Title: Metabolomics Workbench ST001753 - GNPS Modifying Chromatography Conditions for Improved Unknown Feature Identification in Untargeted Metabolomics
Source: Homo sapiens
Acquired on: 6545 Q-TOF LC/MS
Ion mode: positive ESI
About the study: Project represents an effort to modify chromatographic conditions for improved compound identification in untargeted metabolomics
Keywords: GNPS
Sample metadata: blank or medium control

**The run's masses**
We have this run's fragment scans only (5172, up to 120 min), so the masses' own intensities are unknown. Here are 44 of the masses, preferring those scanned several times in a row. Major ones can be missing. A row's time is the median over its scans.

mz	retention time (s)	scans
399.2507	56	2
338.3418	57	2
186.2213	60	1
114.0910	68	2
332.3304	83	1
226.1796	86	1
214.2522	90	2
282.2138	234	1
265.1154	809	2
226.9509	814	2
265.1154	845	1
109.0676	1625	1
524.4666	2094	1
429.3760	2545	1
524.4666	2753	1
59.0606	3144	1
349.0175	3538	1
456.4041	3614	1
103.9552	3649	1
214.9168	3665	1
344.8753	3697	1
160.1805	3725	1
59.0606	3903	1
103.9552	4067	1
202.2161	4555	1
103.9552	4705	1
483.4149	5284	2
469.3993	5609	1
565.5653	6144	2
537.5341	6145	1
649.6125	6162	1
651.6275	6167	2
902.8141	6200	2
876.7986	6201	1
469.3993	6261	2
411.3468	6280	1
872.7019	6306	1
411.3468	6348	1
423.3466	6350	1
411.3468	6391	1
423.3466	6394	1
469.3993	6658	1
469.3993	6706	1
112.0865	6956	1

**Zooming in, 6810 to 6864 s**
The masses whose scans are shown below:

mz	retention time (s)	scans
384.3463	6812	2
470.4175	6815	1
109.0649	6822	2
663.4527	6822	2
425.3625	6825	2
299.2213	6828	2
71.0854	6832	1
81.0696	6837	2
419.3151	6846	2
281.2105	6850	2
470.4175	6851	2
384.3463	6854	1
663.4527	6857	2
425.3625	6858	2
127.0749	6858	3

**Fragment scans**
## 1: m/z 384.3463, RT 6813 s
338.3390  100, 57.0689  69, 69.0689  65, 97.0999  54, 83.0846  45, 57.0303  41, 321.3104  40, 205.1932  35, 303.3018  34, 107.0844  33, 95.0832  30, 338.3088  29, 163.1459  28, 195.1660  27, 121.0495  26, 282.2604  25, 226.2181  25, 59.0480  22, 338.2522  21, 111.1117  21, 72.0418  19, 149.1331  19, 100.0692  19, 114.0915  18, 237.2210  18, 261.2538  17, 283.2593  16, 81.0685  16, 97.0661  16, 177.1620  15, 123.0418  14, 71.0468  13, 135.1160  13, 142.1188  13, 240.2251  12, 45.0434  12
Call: Ion formula C23H46NO3+; adduct and structure open. A better scan would help confirm this.

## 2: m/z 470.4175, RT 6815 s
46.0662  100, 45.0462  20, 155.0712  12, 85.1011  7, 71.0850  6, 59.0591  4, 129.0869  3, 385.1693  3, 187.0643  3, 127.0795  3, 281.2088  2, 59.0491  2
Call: By mass alone: 155.0712 C8H11O3+, 85.1011 C6H13+, 71.0850 C5H11+, 46.0662 C2H8N+. Tentative formulas, best first: C28H56NO4+ 0.48.

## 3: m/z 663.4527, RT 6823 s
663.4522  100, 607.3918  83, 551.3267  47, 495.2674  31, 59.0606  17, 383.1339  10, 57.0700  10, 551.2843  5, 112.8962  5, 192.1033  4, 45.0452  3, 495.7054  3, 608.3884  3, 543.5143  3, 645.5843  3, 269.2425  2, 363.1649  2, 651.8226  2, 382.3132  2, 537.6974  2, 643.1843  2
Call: Likely Tris(2,4-di-tert-butylphenyl)phosphate, CC(C)(C)c1ccc(OP(=O)(Oc2ccc(C(C)(C)C)cc2C(C)(C)C)Oc2ccc(C(C)(C)C)cc2C(C)(C)C)c(C(C)(C)C)c1 (C42H63O4P, [M+H]+). Likely class: Organic phosphoric acids and derivatives. A better scan would help confirm this.
Chance of each structure for C42H63O4P [M+H]+: Tris(2,4-di-tert-butylphenyl)phosphate, CC(C)(C)c1ccc(OP(=O)(Oc2ccc(C(C)(C)C)cc2C(C)(C)C)Oc2ccc(C(C)(C)C)cc2C(C)(C)C)c(C(C)(C)C)c1, p=73%; something else, p=27%
Assigned peaks: 57.0700 = C4H9+; 495.2674 = C30H40O4P+; 551.3267 = C34H48O4P+; 607.3918 = C38H56O4P+; 663.4522 = C42H64O4P+ (precursor)

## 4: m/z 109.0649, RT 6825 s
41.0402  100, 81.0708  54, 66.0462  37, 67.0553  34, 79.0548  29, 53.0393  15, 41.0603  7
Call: C7H9O+; most likely C7H8O as [M+H]+. No structure assigned.
Assigned peaks: 53.0393 = C4H5+; 67.0553 = C5H7+; 79.0548 = C6H7+; 81.0708 = C6H9+

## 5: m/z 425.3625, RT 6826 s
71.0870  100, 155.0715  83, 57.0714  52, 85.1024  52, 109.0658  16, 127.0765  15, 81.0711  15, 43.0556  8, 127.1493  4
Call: Best ion formula, uncertain: C26H49O4+. The call may need more than this one scan.

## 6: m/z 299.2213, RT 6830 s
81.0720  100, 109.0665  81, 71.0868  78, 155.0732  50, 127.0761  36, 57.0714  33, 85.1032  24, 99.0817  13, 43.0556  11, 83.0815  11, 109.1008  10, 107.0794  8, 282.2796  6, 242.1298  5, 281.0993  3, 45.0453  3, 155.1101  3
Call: Ion formula C17H31O4+; adduct and structure open. A better scan would help confirm this. Some main peaks are unassigned, so the spectrum may be mixed.

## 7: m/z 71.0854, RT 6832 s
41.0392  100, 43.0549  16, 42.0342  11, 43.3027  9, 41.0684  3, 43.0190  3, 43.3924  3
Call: Ion formula C5H11+; adduct and structure open.
Assigned peaks: 41.0392 = C3H5+; 43.0549 = C3H7+

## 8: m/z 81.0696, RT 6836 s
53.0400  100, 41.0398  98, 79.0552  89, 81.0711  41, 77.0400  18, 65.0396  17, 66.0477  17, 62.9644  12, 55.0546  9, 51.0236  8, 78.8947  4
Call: Ion formula C6H9+; adduct and structure open. May be an in-source fragment.

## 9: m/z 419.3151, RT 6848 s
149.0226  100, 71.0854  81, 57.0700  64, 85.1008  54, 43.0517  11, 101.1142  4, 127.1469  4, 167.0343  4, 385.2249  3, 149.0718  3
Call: [M+H]+, C26H42O4, CC(CCOC(=O)c1ccccc1C(=O)OCCC(C)CC(C)(C)C)CC(C)(C)C, Bis(3,5,5-trimethylhexyl) phthalate [level 2] Isomers are not excluded.
Assigned peaks: 57.0700 = C4H9+; 71.0854 = C5H11+; 85.1008 = C6H13+; 149.0226 = C8H5O3+; 167.0343 = C8H7O4+

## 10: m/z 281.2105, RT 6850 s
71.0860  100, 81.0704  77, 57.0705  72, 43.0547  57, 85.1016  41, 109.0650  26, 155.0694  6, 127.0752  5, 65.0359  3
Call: Ion formula C17H29O3+; adduct and structure open.
Assigned peaks: 43.0547 = C3H7+; 57.0705 = C4H9+; 71.0860 = C5H11+; 81.0704 = C6H9+; 85.1016 = C6H13+; 109.0650 = C7H9O+; 127.0752 = C7H11O2+; 155.0694 = C8H11O3+

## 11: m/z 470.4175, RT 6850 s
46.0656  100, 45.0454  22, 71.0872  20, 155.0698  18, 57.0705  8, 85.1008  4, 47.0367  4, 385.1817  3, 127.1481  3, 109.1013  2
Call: By mass alone: 57.0705 C4H9+, 46.0656 C2H8N+. Tentative formulas, best first: C28H56NO4+ 0.38.

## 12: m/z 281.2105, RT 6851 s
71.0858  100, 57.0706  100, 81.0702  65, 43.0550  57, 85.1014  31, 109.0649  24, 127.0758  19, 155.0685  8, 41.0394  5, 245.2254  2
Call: Ion formula C17H29O3+; adduct and structure open.
Assigned peaks: 41.0394 = C3H5+; 43.0550 = C3H7+; 57.0706 = C4H9+; 71.0858 = C5H11+; 81.0702 = C6H9+; 85.1014 = C6H13+; 109.0649 = C7H9O+; 127.0758 = C7H11O2+

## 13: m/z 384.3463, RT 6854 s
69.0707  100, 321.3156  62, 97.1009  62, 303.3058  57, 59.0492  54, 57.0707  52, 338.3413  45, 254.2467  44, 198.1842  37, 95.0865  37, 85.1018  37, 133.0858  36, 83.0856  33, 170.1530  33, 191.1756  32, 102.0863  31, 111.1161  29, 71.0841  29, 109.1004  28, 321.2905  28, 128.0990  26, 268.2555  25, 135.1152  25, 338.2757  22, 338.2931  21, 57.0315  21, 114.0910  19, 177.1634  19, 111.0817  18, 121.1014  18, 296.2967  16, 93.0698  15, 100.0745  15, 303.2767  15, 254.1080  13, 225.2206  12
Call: C23H46NO3+; most likely C23H45NO3 as [M+H]+. No structure assigned.
Chance of each structure for C23H45NO3 [M+H]+: 23-amino-23-oxotricosanoic acid, NC(=O)CCCCCCCCCCCCCCCCCCCCCC(=O)O, p=19%; something else, p=81%
Assigned peaks: 57.0707 = C4H9+; 59.0492 = C3H7O+; 69.0707 = C5H9+; 83.0856 = C6H11+; 85.1018 = C6H13+; 93.0698 = C7H9+; 95.0865 = C7H11+; 97.1009 = C7H13+; 109.1004 = C8H13+; 111.1161 = C8H15+; 114.0910 = C6H12NO+; 121.1014 = C9H13+; 170.1530 = C10H20NO+; 177.1634 = C13H21+; 198.1842 = C12H24NO+; 225.2206 = C15H29O+; 254.2467 = C16H32NO+; 296.2967 = C19H38NO+; 303.3058 = C22H39+; 321.3156 = C22H41O+; 338.3413 = C22H44NO+

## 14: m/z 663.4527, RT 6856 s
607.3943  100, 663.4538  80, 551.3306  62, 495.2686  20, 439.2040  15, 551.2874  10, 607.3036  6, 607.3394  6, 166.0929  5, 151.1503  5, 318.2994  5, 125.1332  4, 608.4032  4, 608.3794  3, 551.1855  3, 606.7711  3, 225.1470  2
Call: Best structure, with high confidence: Tris(2,4-di-tert-butylphenyl)phosphate, CC(C)(C)c1ccc(OP(=O)(Oc2ccc(C(C)(C)C)cc2C(C)(C)C)Oc2ccc(C(C)(C)C)cc2C(C)(C)C)c(C(C)(C)C)c1 (C42H63O4P, [M+H]+). Likely class: Organic phosphoric acids and derivatives.
Chance of each structure for C42H63O4P [M+H]+: Tris(2,4-di-tert-butylphenyl)phosphate, CC(C)(C)c1ccc(OP(=O)(Oc2ccc(C(C)(C)C)cc2C(C)(C)C)Oc2ccc(C(C)(C)C)cc2C(C)(C)C)c(C(C)(C)C)c1, p=90%; something else, p=10%
Assigned peaks: 439.2040 = C26H32O4P+; 495.2686 = C30H40O4P+; 551.3306 = C34H48O4P+; 607.3943 = C38H56O4P+; 663.4538 = C42H64O4P+ (precursor)

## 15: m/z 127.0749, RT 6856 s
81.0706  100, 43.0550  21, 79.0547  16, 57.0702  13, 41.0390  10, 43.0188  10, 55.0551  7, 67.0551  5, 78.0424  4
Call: Ion formula C7H11O2+; adduct and structure open.
Assigned peaks: 41.0390 = C3H5+; 43.0188 = C2H3O+; 43.0550 = C3H7+; 55.0551 = C4H7+; 57.0702 = C4H9+; 67.0551 = C5H7+; 79.0547 = C6H7+; 81.0706 = C6H9+

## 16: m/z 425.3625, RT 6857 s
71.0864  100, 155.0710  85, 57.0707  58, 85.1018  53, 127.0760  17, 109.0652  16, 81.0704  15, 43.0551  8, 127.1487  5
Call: Neutral formula C26H48O4 ([M+H]+); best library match DINCH, SMILES CC(C)CCCCCCOC(=O)C1CCCCC1C(=O)OCCCCCCC(C)C.
Assigned peaks: 57.0707 = C4H9+; 71.0864 = C5H11+; 81.0704 = C6H9+; 85.1018 = C6H13+; 109.0652 = C7H9O+; 127.0760 = C7H11O2+; 127.1487 = C9H19+; 155.0710 = C8H11O3+

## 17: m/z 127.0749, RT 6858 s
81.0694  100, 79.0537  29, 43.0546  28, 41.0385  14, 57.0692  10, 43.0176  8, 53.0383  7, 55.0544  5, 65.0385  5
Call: Ion formula C7H11O2+; adduct and structure open.
Assigned peaks: 41.0385 = C3H5+; 43.0176 = C2H3O+; 43.0546 = C3H7+; 53.0383 = C4H5+; 55.0544 = C4H7+; 57.0692 = C4H9+; 65.0385 = C5H5+; 79.0537 = C6H7+; 81.0694 = C6H9+

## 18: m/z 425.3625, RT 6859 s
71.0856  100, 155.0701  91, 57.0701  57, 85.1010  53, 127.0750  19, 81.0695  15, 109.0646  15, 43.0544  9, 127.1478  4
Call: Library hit: DINCH; C26H48O4; [M+H]+; CC(C)CCCCCCOC(=O)C1CCCCC1C(=O)OCCCCCCC(C)C.
Assigned peaks: 57.0701 = C4H9+; 71.0856 = C5H11+; 81.0695 = C6H9+; 85.1010 = C6H13+; 109.0646 = C7H9O+; 127.0750 = C7H11O2+; 127.1478 = C9H19+; 155.0701 = C8H11O3+

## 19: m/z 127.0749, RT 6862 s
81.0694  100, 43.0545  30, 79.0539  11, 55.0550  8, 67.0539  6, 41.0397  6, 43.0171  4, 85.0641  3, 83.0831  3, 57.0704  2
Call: Ion formula C7H11O2+; adduct and structure open.
Assigned peaks: 41.0397 = C3H5+; 43.0171 = C2H3O+; 43.0545 = C3H7+; 55.0550 = C4H7+; 67.0539 = C5H7+; 79.0539 = C6H7+; 81.0694 = C6H9+

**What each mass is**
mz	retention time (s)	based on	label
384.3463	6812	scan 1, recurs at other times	probably C23H46NO3+ (perhaps background, or a peak's tail)
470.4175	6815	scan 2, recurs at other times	no label (perhaps background, or a peak's tail)
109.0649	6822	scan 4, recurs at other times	probably C7H8O [M+H]+ (perhaps background, or a peak's tail)
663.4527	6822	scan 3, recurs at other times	likely Tris(2,4-di-tert-butylphenyl)phosphate, C42H63O4P [M+H]+, usually a lab contaminant (perhaps background, or a peak's tail)
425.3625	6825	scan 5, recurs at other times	tentatively C26H49O4+ (perhaps background, or a peak's tail)
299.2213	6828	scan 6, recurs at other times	probably C17H31O4+ (the spectrum may be mixed) (perhaps background, or a peak's tail)
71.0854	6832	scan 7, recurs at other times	C5H11+ (perhaps background, or a peak's tail)
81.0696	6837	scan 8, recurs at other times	probably C6H9+ (perhaps background, or a peak's tail)
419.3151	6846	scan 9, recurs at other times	putatively Bis(3,5,5-trimethylhexyl) phthalate or an isomer, C26H42O4 [M+H]+, usually a lab contaminant (perhaps background, or a peak's tail)
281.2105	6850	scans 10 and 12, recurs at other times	C17H29O3+ (perhaps background, or a peak's tail)
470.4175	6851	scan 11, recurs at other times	no label (perhaps background, or a peak's tail)
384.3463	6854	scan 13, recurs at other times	probably C23H45NO3 [M+H]+ (perhaps background, or a peak's tail)
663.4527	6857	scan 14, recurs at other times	Tris(2,4-di-tert-butylphenyl)phosphate, C42H63O4P [M+H]+, usually a lab contaminant (perhaps background, or a peak's tail)
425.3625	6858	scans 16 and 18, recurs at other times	putatively DINCH, C26H48O4 [M+H]+, usually a lab contaminant (perhaps background, or a peak's tail)
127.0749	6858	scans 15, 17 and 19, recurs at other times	C7H11O2+ (perhaps background, or a peak's tail)